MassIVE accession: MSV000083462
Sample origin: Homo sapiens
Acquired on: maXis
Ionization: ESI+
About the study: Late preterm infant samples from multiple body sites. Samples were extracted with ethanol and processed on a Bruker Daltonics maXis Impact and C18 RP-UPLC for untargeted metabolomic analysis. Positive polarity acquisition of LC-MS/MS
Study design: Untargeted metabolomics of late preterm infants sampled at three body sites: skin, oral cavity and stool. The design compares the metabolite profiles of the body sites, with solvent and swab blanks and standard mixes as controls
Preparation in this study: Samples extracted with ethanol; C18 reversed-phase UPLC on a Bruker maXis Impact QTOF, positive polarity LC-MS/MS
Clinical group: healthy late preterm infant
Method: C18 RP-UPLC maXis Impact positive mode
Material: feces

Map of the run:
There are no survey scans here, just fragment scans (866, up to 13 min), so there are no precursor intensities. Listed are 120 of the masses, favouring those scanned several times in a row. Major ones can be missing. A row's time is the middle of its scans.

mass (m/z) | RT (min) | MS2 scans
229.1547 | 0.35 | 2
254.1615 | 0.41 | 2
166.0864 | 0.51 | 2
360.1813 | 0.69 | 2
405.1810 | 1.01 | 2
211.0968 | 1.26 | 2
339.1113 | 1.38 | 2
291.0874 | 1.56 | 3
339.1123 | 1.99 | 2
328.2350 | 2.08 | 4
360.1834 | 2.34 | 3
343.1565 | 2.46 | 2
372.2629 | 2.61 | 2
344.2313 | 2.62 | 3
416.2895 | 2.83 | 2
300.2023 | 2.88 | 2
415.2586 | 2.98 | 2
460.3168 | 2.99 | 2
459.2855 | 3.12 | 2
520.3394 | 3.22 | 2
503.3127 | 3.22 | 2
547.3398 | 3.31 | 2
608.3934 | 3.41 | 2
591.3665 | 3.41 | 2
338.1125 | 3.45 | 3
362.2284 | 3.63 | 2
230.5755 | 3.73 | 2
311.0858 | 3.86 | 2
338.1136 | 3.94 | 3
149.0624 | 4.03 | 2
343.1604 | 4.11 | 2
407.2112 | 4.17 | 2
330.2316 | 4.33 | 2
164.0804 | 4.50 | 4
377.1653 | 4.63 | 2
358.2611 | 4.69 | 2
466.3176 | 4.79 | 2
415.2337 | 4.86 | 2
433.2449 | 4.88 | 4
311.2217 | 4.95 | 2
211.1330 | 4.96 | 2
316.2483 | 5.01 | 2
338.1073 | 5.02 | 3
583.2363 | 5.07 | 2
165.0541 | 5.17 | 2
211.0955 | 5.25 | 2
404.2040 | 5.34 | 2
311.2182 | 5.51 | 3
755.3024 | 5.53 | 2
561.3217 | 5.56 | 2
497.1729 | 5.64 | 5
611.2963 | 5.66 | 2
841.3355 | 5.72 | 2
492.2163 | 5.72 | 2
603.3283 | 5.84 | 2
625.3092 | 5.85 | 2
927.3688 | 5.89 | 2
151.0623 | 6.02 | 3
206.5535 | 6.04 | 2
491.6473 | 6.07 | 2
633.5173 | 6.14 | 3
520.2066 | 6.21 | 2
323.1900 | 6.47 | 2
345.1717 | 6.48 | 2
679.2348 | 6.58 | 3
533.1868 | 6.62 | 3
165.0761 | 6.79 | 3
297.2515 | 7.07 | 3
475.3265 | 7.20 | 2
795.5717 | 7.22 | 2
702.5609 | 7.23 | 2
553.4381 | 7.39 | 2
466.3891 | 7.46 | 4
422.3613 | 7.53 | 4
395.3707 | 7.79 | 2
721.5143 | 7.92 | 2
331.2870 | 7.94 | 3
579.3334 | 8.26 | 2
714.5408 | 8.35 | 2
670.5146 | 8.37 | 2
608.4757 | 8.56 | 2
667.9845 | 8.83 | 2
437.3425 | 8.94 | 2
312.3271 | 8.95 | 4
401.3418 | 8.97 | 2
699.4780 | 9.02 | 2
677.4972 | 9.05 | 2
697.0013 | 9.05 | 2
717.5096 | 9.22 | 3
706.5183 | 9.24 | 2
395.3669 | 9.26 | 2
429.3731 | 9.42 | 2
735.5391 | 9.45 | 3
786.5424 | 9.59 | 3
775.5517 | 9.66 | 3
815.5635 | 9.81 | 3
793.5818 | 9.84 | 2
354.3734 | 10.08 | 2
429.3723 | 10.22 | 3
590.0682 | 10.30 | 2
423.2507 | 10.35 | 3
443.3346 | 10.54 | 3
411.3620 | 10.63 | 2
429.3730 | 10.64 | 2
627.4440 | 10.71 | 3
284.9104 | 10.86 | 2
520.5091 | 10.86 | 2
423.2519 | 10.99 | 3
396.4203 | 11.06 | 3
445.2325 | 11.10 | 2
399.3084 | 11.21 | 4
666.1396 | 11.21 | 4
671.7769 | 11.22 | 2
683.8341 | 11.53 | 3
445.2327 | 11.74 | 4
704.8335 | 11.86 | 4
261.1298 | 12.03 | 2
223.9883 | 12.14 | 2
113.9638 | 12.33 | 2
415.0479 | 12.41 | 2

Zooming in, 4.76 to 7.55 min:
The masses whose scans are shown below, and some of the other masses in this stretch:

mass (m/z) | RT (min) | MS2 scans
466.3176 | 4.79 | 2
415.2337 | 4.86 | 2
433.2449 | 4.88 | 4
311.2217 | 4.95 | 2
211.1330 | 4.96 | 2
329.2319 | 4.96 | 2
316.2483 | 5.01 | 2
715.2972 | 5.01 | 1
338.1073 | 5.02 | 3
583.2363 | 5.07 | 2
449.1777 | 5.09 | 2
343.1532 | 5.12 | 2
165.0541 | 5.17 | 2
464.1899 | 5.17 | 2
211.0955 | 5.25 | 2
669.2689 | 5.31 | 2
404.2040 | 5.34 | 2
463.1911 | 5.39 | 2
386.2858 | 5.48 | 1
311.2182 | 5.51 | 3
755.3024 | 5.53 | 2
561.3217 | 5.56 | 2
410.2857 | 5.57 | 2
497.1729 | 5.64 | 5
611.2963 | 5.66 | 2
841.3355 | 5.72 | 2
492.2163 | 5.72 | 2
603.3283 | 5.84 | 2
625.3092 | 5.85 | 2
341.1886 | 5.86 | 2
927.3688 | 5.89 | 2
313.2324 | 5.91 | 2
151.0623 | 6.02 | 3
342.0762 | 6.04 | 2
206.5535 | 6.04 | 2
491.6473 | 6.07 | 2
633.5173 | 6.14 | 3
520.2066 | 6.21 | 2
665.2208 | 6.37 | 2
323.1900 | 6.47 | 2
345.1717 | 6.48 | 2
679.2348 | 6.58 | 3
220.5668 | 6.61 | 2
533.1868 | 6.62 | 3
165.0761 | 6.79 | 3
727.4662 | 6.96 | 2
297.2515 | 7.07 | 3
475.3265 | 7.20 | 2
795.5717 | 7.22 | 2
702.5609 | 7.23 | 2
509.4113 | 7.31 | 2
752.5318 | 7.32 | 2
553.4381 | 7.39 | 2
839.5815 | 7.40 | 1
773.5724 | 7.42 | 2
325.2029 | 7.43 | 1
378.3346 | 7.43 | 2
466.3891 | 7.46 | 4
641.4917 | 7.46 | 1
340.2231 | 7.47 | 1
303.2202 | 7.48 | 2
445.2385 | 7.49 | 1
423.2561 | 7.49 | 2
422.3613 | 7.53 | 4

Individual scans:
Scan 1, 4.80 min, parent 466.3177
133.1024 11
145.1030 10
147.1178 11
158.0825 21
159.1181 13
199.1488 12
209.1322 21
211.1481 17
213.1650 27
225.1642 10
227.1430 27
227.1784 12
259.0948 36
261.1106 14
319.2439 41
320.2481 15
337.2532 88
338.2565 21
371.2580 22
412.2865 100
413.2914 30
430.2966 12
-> C26H43NO6, [M+H]+: glycocholic acid or an isomer (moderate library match). CC(CCC(=O)NCC(=O)O)C1CCC2C3C(O)CC4CC(O)CCC4(C)C3CC(O)C12C The isomer glycohyocholic acid (CC(CCC(=O)NCC(=O)O)C1CCC2C3C(O)C(O)C4CC(O)CCC4(C)C3CCC12C) fits about as well. Compound class: Lipids and lipid-like molecules > Steroids and steroid derivatives.
Peak assignments: m/z 133.1024 C10H13+ | m/z 145.1030 C11H13+ | m/z 147.1178 C11H15+ | m/z 158.0825 C7H12NO3+ | m/z 159.1181 C12H15+ | m/z 199.1488 C15H19+ | m/z 209.1322 C16H17+ | m/z 211.1481 C16H19+ | m/z 213.1650 C16H21+ | m/z 225.1642 C17H21+ | m/z 227.1430 C16H19O+ | m/z 227.1784 C17H23+ | m/z 319.2439 C24H31+ | m/z 337.2532 C24H33O+ | m/z 412.2865 C26H38NO3+ | m/z 430.2966 C26H40NO4+

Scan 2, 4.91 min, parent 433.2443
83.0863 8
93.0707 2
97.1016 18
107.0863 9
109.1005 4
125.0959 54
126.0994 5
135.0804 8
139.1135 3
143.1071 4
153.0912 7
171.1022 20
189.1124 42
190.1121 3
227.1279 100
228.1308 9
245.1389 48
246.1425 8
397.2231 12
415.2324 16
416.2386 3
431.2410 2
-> Tentative composition C21H37O9+.
Peak assignments: m/z 83.0863 C6H11+ | m/z 97.1016 C7H13+ | m/z 107.0863 C8H11+ | m/z 125.0959 C8H13O+ | m/z 135.0804 C9H11O+ | m/z 143.1071 C8H15O2+ | m/z 153.0912 C9H13O2+ | m/z 171.1022 C9H15O3+ | m/z 189.1124 C9H17O4+ | m/z 227.1279 C12H19O4+ | m/z 245.1389 C12H21O5+ | m/z 397.2231 C21H33O7+ | m/z 415.2324 C21H35O8+

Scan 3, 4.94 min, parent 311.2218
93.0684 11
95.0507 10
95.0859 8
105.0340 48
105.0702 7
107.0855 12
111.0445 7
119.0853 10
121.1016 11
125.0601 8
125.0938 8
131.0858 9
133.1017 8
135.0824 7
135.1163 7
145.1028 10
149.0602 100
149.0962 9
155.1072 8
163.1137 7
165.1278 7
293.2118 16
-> Ion formula C18H31O4+; adduct and structure open.
Peak assignments: m/z 93.0684 C7H9+ | m/z 95.0507 C6H7O+ | m/z 95.0859 C7H11+ | m/z 105.0340 C7H5O+ | m/z 105.0702 C8H9+ | m/z 107.0855 C8H11+ | m/z 111.0445 C6H7O2+ | m/z 119.0853 C9H11+ | m/z 121.1016 C9H13+ | m/z 125.0601 C7H9O2+ | m/z 131.0858 C10H11+ | m/z 133.1017 C10H13+ | m/z 135.0824 C9H11O+ | m/z 135.1163 C10H15+ | m/z 145.1028 C11H13+ | m/z 149.0602 C9H9O2+ | m/z 149.0962 C10H13O+ | m/z 155.1072 C9H15O2+ | m/z 163.1137 C11H15O+ | m/z 165.1278 C11H17O+ | m/z 293.2118 C18H29O3+

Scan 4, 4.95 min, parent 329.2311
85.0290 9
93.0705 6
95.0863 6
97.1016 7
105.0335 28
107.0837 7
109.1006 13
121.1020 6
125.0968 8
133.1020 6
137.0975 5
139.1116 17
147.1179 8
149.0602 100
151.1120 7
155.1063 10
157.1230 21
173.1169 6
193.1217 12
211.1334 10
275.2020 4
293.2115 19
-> Tentatively the lipid FA 18:2;O3 (C18H32O5, [M+H]+).
Peak assignments: m/z 85.0290 C4H5O2+ | m/z 93.0705 C7H9+ | m/z 95.0863 C7H11+ | m/z 97.1016 C7H13+ | m/z 105.0335 C7H5O+ | m/z 109.1006 C8H13+ | m/z 121.1020 C9H13+ | m/z 125.0968 C8H13O+ | m/z 133.1020 C10H13+ | m/z 137.0975 C9H13O+ | m/z 139.1116 C9H15O+ | m/z 147.1179 C11H15+ | m/z 149.0602 C9H9O2+ | m/z 151.1120 C10H15O+ | m/z 155.1063 C9H15O2+ | m/z 157.1230 C9H17O2+ | m/z 173.1169 C9H17O3+ | m/z 211.1334 C12H19O3+ | m/z 275.2020 C18H27O2+ | m/z 293.2115 C18H29O3+

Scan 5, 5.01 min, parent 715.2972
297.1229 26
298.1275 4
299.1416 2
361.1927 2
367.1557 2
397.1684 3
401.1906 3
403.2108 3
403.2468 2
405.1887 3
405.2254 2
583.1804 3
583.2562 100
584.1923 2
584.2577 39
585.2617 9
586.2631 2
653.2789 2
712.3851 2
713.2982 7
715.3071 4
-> C38H43N4O10+; most likely C38H42N4O10 as [M+H]+. No structure assigned. Likely class: Tetrapyrroles and derivatives.
Peak assignments: m/z 583.2562 C33H35N4O6+ | m/z 715.3071 C38H43N4O10+ (precursor)

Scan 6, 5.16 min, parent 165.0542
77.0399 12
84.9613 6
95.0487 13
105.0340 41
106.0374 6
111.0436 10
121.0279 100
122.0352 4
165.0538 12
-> Ion formula C9H9O3+; adduct and structure open.
Peak assignments: m/z 77.0399 C6H5+ | m/z 95.0487 C6H7O+ | m/z 105.0340 C7H5O+ | m/z 111.0436 C6H7O2+ | m/z 121.0279 C7H5O2+ | m/z 165.0538 C9H9O3+ (precursor)

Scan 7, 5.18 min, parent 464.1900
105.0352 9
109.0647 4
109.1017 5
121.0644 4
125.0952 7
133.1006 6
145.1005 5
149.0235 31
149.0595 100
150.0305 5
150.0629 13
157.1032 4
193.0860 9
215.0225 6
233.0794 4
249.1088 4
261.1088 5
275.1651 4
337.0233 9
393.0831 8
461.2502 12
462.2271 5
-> C23H30NO9+; most likely C23H26O9 as [M+NH4]+. No structure assigned. Likely class: Benzene and substituted derivatives.
Peak assignments: m/z 105.0352 C7H5O+ | m/z 109.0647 C7H9O+ | m/z 109.1017 C8H13+ | m/z 121.0644 C8H9O+ | m/z 125.0952 C8H13O+ | m/z 133.1006 C10H13+ | m/z 145.1005 C11H13+ | m/z 149.0235 C8H5O3+ | m/z 149.0595 C9H9O2+ | m/z 193.0860 C11H13O3+
Candidates for C23H26O9 [M+NH4]+, with the chance of each: O=C(OCCOCCOC(=O)c1ccccc1C(=O)OCCOCCO)c1ccccc1 (in silico) (8%) | O=C(OCCOCCOCCOCCOC(=O)c1ccccc1C(=O)O)c1ccccc1 (in silico) (8%) | something else (84%)

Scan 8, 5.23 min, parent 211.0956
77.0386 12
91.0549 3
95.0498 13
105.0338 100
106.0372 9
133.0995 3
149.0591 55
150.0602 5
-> [M+H]+ of C11H14O4, probably 2-(2-Hydroxyethoxy)ethyl benzoate, O=C(OCCOCCO)c1ccccc1. Likely class: Benzene and substituted derivatives.
Peak assignments: m/z 77.0386 C6H5+ phenyl | m/z 95.0498 C6H7O+ | m/z 105.0338 C7H5O+ benzoyl | m/z 149.0591 C9H9O2+ (piece *CCOC(=O)c1ccccc1)
Candidates for C11H14O4 [M+H]+, with the chance of each: 2-(2-Hydroxyethoxy)ethyl benzoate, O=C(OCCOCCO)c1ccccc1 (75%) | something else (25%)

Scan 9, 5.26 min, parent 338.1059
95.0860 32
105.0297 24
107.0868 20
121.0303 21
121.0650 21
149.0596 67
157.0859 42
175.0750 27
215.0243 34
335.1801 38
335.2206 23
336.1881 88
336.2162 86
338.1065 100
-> Tentative composition C18H18NaO5+. The selected precursor is its M+1 isotope peak.

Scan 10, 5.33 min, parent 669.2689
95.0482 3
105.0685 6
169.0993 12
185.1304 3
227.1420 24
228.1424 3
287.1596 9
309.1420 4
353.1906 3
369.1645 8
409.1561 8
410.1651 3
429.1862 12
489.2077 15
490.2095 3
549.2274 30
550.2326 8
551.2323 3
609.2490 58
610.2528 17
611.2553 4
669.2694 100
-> Tentative composition C30H46NaO15+. This scan alone may not settle the call.
Peak assignments: m/z 287.1596 C16H24NaO3+ | m/z 369.1645 C20H26NaO5+ | m/z 409.1561 C13H29O14+ | m/z 429.1862 C22H30NaO7+ | m/z 489.2077 C24H34NaO9+ | m/z 549.2274 C26H38NaO11+ | m/z 609.2490 C28H42NaO13+ | m/z 669.2694 C30H46NaO15+ (precursor)

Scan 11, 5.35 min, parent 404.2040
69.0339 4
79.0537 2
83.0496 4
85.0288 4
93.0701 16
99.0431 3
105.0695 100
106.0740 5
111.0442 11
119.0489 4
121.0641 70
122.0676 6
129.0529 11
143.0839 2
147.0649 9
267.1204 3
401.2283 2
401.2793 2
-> C22H30NO6+; most likely C22H26O6 as [M+NH4]+. No structure assigned.
Peak assignments: m/z 83.0496 C5H7O+ | m/z 85.0288 C4H5O2+ | m/z 93.0701 C7H9+ | m/z 105.0695 C8H9+ | m/z 111.0442 C6H7O2+ | m/z 121.0641 C8H9O+ | m/z 147.0649 C6H11O4+
Candidates for C22H26O6 [M+NH4]+, with the chance of each: Cc1ccc(C2OC3COC(c4ccc(C)cc4)OC3C(C(O)CO)O2)cc1 (47%) | Cc1ccc(C2OCC(C(O)C(O)C3COC(c4ccc(C)cc4)O3)O2)cc1 (9%) | Cc1ccccc1C1OC2COC(c3ccccc3C)OC2C(C(O)CO)O1 (4%) | Cc1ccc(C2OCC(C3OC(c4ccc(C)cc4)OC3C(O)CO)O2)cc1 (3%) | something else (37%)

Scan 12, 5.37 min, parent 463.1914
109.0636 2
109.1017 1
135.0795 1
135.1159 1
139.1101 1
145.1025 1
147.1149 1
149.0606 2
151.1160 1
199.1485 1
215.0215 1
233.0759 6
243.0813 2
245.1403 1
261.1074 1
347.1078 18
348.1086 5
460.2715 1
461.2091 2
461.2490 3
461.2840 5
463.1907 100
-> Tentative composition C22H32NaO9+. This scan alone may not settle the call.

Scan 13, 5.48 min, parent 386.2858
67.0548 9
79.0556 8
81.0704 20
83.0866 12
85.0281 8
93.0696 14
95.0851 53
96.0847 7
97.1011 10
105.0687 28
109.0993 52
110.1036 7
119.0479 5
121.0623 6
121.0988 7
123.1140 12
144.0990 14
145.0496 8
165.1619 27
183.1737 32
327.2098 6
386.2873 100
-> Ion formula C21H40NO5+; adduct and structure open.
Peak assignments: m/z 67.0548 C5H7+ | m/z 79.0556 C6H7+ | m/z 81.0704 C6H9+ | m/z 83.0866 C6H11+ | m/z 85.0281 C4H5O2+ | m/z 93.0696 C7H9+ | m/z 95.0851 C7H11+ | m/z 97.1011 C7H13+ | m/z 105.0687 C8H9+ | m/z 119.0479 C8H7O+ | m/z 145.0496 C6H9O4+ | m/z 183.1737 C12H23O+ | m/z 386.2873 C21H40NO5+ (precursor)

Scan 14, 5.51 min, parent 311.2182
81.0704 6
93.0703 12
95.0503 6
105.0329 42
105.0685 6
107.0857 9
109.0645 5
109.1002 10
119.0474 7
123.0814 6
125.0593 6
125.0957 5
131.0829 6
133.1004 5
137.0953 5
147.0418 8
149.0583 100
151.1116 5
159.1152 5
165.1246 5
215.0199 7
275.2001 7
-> Ion formula C18H31O4+; adduct and structure open. This scan alone may not settle the call.
Peak assignments: m/z 81.0704 C6H9+ | m/z 93.0703 C7H9+ | m/z 95.0503 C6H7O+ | m/z 105.0329 C7H5O+ | m/z 105.0685 C8H9+ | m/z 107.0857 C8H11+ | m/z 109.0645 C7H9O+ | m/z 109.1002 C8H13+ | m/z 123.0814 C8H11O+ | m/z 125.0593 C7H9O2+ | m/z 125.0957 C8H13O+ | m/z 133.1004 C10H13+ | m/z 137.0953 C9H13O+ | m/z 149.0583 C9H9O2+ | m/z 151.1116 C10H15O+ | m/z 275.2001 C18H27O2+

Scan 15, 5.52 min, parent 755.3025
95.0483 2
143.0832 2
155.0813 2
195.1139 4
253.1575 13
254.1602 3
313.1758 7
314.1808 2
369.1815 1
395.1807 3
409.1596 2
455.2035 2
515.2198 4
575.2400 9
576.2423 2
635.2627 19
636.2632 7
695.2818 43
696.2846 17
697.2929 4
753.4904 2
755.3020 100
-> Tentative composition C34H52NaO17+.

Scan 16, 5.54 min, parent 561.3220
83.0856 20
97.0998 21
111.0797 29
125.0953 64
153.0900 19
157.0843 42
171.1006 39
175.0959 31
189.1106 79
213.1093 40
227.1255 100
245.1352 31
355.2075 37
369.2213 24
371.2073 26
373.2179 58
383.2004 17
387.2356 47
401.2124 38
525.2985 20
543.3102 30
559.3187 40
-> Tentative composition C28H49O11+. This scan alone may not settle the call.

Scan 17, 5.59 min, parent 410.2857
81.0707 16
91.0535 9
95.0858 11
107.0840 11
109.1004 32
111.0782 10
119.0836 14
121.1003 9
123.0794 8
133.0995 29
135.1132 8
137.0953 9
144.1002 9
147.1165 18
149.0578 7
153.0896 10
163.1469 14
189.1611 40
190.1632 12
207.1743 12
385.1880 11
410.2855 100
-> Fragments with one fitting formula: 81.0707 C6H9+.

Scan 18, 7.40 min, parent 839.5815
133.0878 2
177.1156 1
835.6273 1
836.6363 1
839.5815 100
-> Tentative composition C41H84NaO15+. This scan alone may not settle the call.

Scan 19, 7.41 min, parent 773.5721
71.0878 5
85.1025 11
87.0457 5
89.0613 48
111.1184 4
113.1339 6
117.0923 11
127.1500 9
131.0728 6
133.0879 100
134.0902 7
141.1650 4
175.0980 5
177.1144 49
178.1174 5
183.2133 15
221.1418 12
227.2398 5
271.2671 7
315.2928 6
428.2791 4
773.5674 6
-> Fragments with one fitting formula: 127.1500 C9H19+, 113.1339 C8H17+, 89.0613 C4H9O2+, 85.1025 C6H13+.

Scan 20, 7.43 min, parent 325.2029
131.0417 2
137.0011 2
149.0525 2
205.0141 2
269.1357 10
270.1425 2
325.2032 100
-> C16H30NaO5+; most likely C16H30O5 as [M+Na]+. No structure assigned. Another ion of the same compound would help confirm this.
Peak assignments: m/z 269.1357 C12H22NaO5+ | m/z 325.2032 C16H30NaO5+ (precursor)

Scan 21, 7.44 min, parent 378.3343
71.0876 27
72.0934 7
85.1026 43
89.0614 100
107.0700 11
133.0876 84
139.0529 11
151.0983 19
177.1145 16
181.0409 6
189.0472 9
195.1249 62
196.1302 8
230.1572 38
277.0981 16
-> Fragments with one fitting formula: 107.0700 C4H11O3+, 89.0614 C4H9O2+, 85.1026 C6H13+.

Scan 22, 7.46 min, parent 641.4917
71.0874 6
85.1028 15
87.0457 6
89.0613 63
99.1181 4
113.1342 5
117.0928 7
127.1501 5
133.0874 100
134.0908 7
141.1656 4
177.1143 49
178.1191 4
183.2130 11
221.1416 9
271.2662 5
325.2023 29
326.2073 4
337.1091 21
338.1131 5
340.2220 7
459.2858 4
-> C33H69O11+; most likely C33H68O11 as [M+H]+. No structure assigned. Likely class: Organooxygen compounds. This scan alone may not settle the call.
Peak assignments: m/z 71.0874 C5H11+ | m/z 85.1028 C6H13+ | m/z 87.0457 C4H7O2+ | m/z 89.0613 C4H9O2+ | m/z 113.1342 C8H17+ | m/z 117.0928 C6H13O2+ | m/z 127.1501 C9H19+ | m/z 133.0874 C6H13O3+ | m/z 177.1143 C8H17O4+ | m/z 183.2130 C13H27+ | m/z 271.2662 C17H35O2+ | m/z 325.2023 C18H29O5+ | m/z 459.2858 C20H43O11+
Candidates for C33H68O11 [M+H]+, with the chance of each: C13-Alcohol-10-ethoxylate, CCCCCCCCCCCCCOCCOCCOCCOCCOCCOCCOCCOCCOCCOCCO (27%) | something else (73%)

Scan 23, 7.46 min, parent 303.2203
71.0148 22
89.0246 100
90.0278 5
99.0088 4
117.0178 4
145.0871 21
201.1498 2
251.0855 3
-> Elutes with scan 20, and together they fit one molecule, C16H30O5, as [M+Na]+ there and [M+H]+ here. [M+H]+ of C16H30O5; best candidate, uncertain: dibutyl 2-butoxybutanedioate, CCCCOC(=O)CC(OCCCC)C(=O)OCCCC. This scan alone may not settle the call.
Peak assignments: m/z 71.0148 C3H3O2+ | m/z 89.0246 C3H5O3+ | m/z 99.0088 C4H3O3+ | m/z 117.0178 C4H5O4+ | m/z 145.0871 C7H13O3+
Candidates for C16H30O5 [M+H]+, with the chance of each: dibutyl 2-butoxybutanedioate, CCCCOC(=O)CC(OCCCC)C(=O)OCCCC (52%) | bis(2-methylpropyl) 2-(2-methylpropoxy)butanedioate, CC(C)COC(=O)CC(OCC(C)C)C(=O)OCC(C)C (8%) | something else (40%)

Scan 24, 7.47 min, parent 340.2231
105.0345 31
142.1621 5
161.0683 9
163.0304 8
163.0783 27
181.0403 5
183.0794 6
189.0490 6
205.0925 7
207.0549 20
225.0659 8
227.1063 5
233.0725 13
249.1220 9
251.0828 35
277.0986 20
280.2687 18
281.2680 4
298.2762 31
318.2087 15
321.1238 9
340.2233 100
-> No confident match or formula.

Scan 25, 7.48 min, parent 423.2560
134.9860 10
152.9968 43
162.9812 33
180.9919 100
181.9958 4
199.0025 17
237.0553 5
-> C20H40O7P+; most likely C20H39O7P as [M+H]+. No structure assigned. This scan alone may not settle the call.
Peak assignments: m/z 134.9860 C3H4O4P+ | m/z 152.9968 C3H6O5P+ | m/z 162.9812 C4H4O5P+ | m/z 180.9919 C4H6O6P+ | m/z 237.0553 C8H14O6P+
Candidates for C20H39O7P [M+H]+, with the chance of each: dibutyl 2-dibutoxyphosphorylbutanedioate, CCCCOC(=O)CC(C(=O)OCCCC)P(=O)(OCCCC)OCCCC (45%) | something else (55%)

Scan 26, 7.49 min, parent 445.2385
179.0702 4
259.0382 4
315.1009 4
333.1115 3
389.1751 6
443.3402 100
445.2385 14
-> Comes out with scan 25, and together they fit one molecule, C20H39O7P, as [M+H]+ there and [M+Na]+ here. So this ion is probably C20H39NaO7P+.

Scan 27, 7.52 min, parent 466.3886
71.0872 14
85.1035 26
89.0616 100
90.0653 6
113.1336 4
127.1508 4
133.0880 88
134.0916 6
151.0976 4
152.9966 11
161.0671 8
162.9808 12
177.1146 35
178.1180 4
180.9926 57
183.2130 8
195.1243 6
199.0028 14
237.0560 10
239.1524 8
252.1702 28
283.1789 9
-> Fragments with one fitting formula: 89.0616 C4H9O2+, 71.0872 C5H11+.

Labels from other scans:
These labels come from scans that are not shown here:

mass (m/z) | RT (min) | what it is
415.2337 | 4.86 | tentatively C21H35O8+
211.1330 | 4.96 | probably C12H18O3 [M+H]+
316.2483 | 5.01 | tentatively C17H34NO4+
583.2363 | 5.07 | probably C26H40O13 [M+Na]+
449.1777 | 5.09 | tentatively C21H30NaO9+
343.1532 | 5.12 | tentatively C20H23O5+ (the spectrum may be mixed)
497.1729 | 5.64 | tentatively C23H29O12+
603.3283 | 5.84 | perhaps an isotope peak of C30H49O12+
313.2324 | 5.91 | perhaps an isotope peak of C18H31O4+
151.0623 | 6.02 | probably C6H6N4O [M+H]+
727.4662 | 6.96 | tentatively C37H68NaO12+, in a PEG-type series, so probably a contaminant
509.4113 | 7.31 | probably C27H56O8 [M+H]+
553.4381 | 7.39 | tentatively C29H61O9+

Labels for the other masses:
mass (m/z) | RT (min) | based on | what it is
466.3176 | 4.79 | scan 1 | tentatively glycocholic acid or an isomer, C26H43NO6 [M+H]+
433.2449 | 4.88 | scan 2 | tentatively C21H37O9+
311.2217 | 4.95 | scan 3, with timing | probably [M+H-H2O]+ of the molecule that gives 329.2319 (tentatively FA 18:2;O3)
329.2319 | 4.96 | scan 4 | tentatively FA 18:2;O3, C18H32O5 [M+H]+
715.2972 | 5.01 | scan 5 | probably C38H42N4O10 [M+H]+
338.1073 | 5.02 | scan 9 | perhaps an isotope peak of C18H18NaO5+
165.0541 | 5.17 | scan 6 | C9H9O3+
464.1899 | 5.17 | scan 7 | probably C23H26O9 [M+NH4]+
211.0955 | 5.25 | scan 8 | likely 2-(2-Hydroxyethoxy)ethyl benzoate, C11H14O4 [M+H]+, usually a lab contaminant
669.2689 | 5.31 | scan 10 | tentatively C30H46NaO15+
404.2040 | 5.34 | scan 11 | probably C22H26O6 [M+NH4]+
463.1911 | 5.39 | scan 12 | tentatively C22H32NaO9+
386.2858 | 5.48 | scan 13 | C21H40NO5+
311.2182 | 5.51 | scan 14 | probably C18H31O4+
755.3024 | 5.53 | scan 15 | tentatively C34H52NaO17+
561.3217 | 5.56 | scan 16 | tentatively C28H49O11+
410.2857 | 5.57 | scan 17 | no label
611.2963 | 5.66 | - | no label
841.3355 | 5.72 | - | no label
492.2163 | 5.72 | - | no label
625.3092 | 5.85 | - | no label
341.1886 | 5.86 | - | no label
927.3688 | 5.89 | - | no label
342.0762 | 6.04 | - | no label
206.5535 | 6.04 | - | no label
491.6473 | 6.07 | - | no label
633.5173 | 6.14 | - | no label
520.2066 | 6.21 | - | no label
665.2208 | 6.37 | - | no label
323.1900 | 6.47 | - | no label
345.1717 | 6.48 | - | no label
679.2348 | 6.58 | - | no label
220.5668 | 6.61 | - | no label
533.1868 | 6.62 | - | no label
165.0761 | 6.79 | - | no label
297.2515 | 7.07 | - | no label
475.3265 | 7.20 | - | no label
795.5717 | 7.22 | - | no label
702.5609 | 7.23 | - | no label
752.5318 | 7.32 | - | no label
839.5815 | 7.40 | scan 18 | tentatively C41H84NaO15+
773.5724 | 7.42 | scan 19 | no label
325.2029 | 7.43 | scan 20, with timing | probably [M+Na]+ of the molecule that gives 303.2202 (tentatively dibutyl 2-butoxybutanedioate), usually a lab contaminant
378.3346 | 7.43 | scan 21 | no label
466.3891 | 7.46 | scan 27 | no label
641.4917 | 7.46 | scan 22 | probably C33H68O11 [M+H]+
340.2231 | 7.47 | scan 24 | no label
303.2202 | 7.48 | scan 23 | tentatively dibutyl 2-butoxybutanedioate, C16H30O5 [M+H]+, usually a lab contaminant
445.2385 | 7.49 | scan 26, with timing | probably [M+Na]+ of the molecule that gives 423.2561 (C20H39O7P)
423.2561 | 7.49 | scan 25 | probably C20H39O7P [M+H]+
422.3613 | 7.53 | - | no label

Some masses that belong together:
- At 4.96 min, 2 masses probably come from one molecule, tentatively FA 18:2;O3 (C18H32O5): 329.2319 [M+H]+ and 311.2217 [M+H-H2O]+.
- At 7.48 min, 2 masses probably come from one molecule, tentatively dibutyl 2-butoxybutanedioate (C16H30O5), usually a lab contaminant: 303.2202 [M+H]+ and 325.2029 [M+Na]+.
- At 7.49 min, 2 masses probably come from one molecule, C20H39O7P: 423.2561 [M+H]+ and 445.2385 [M+Na]+.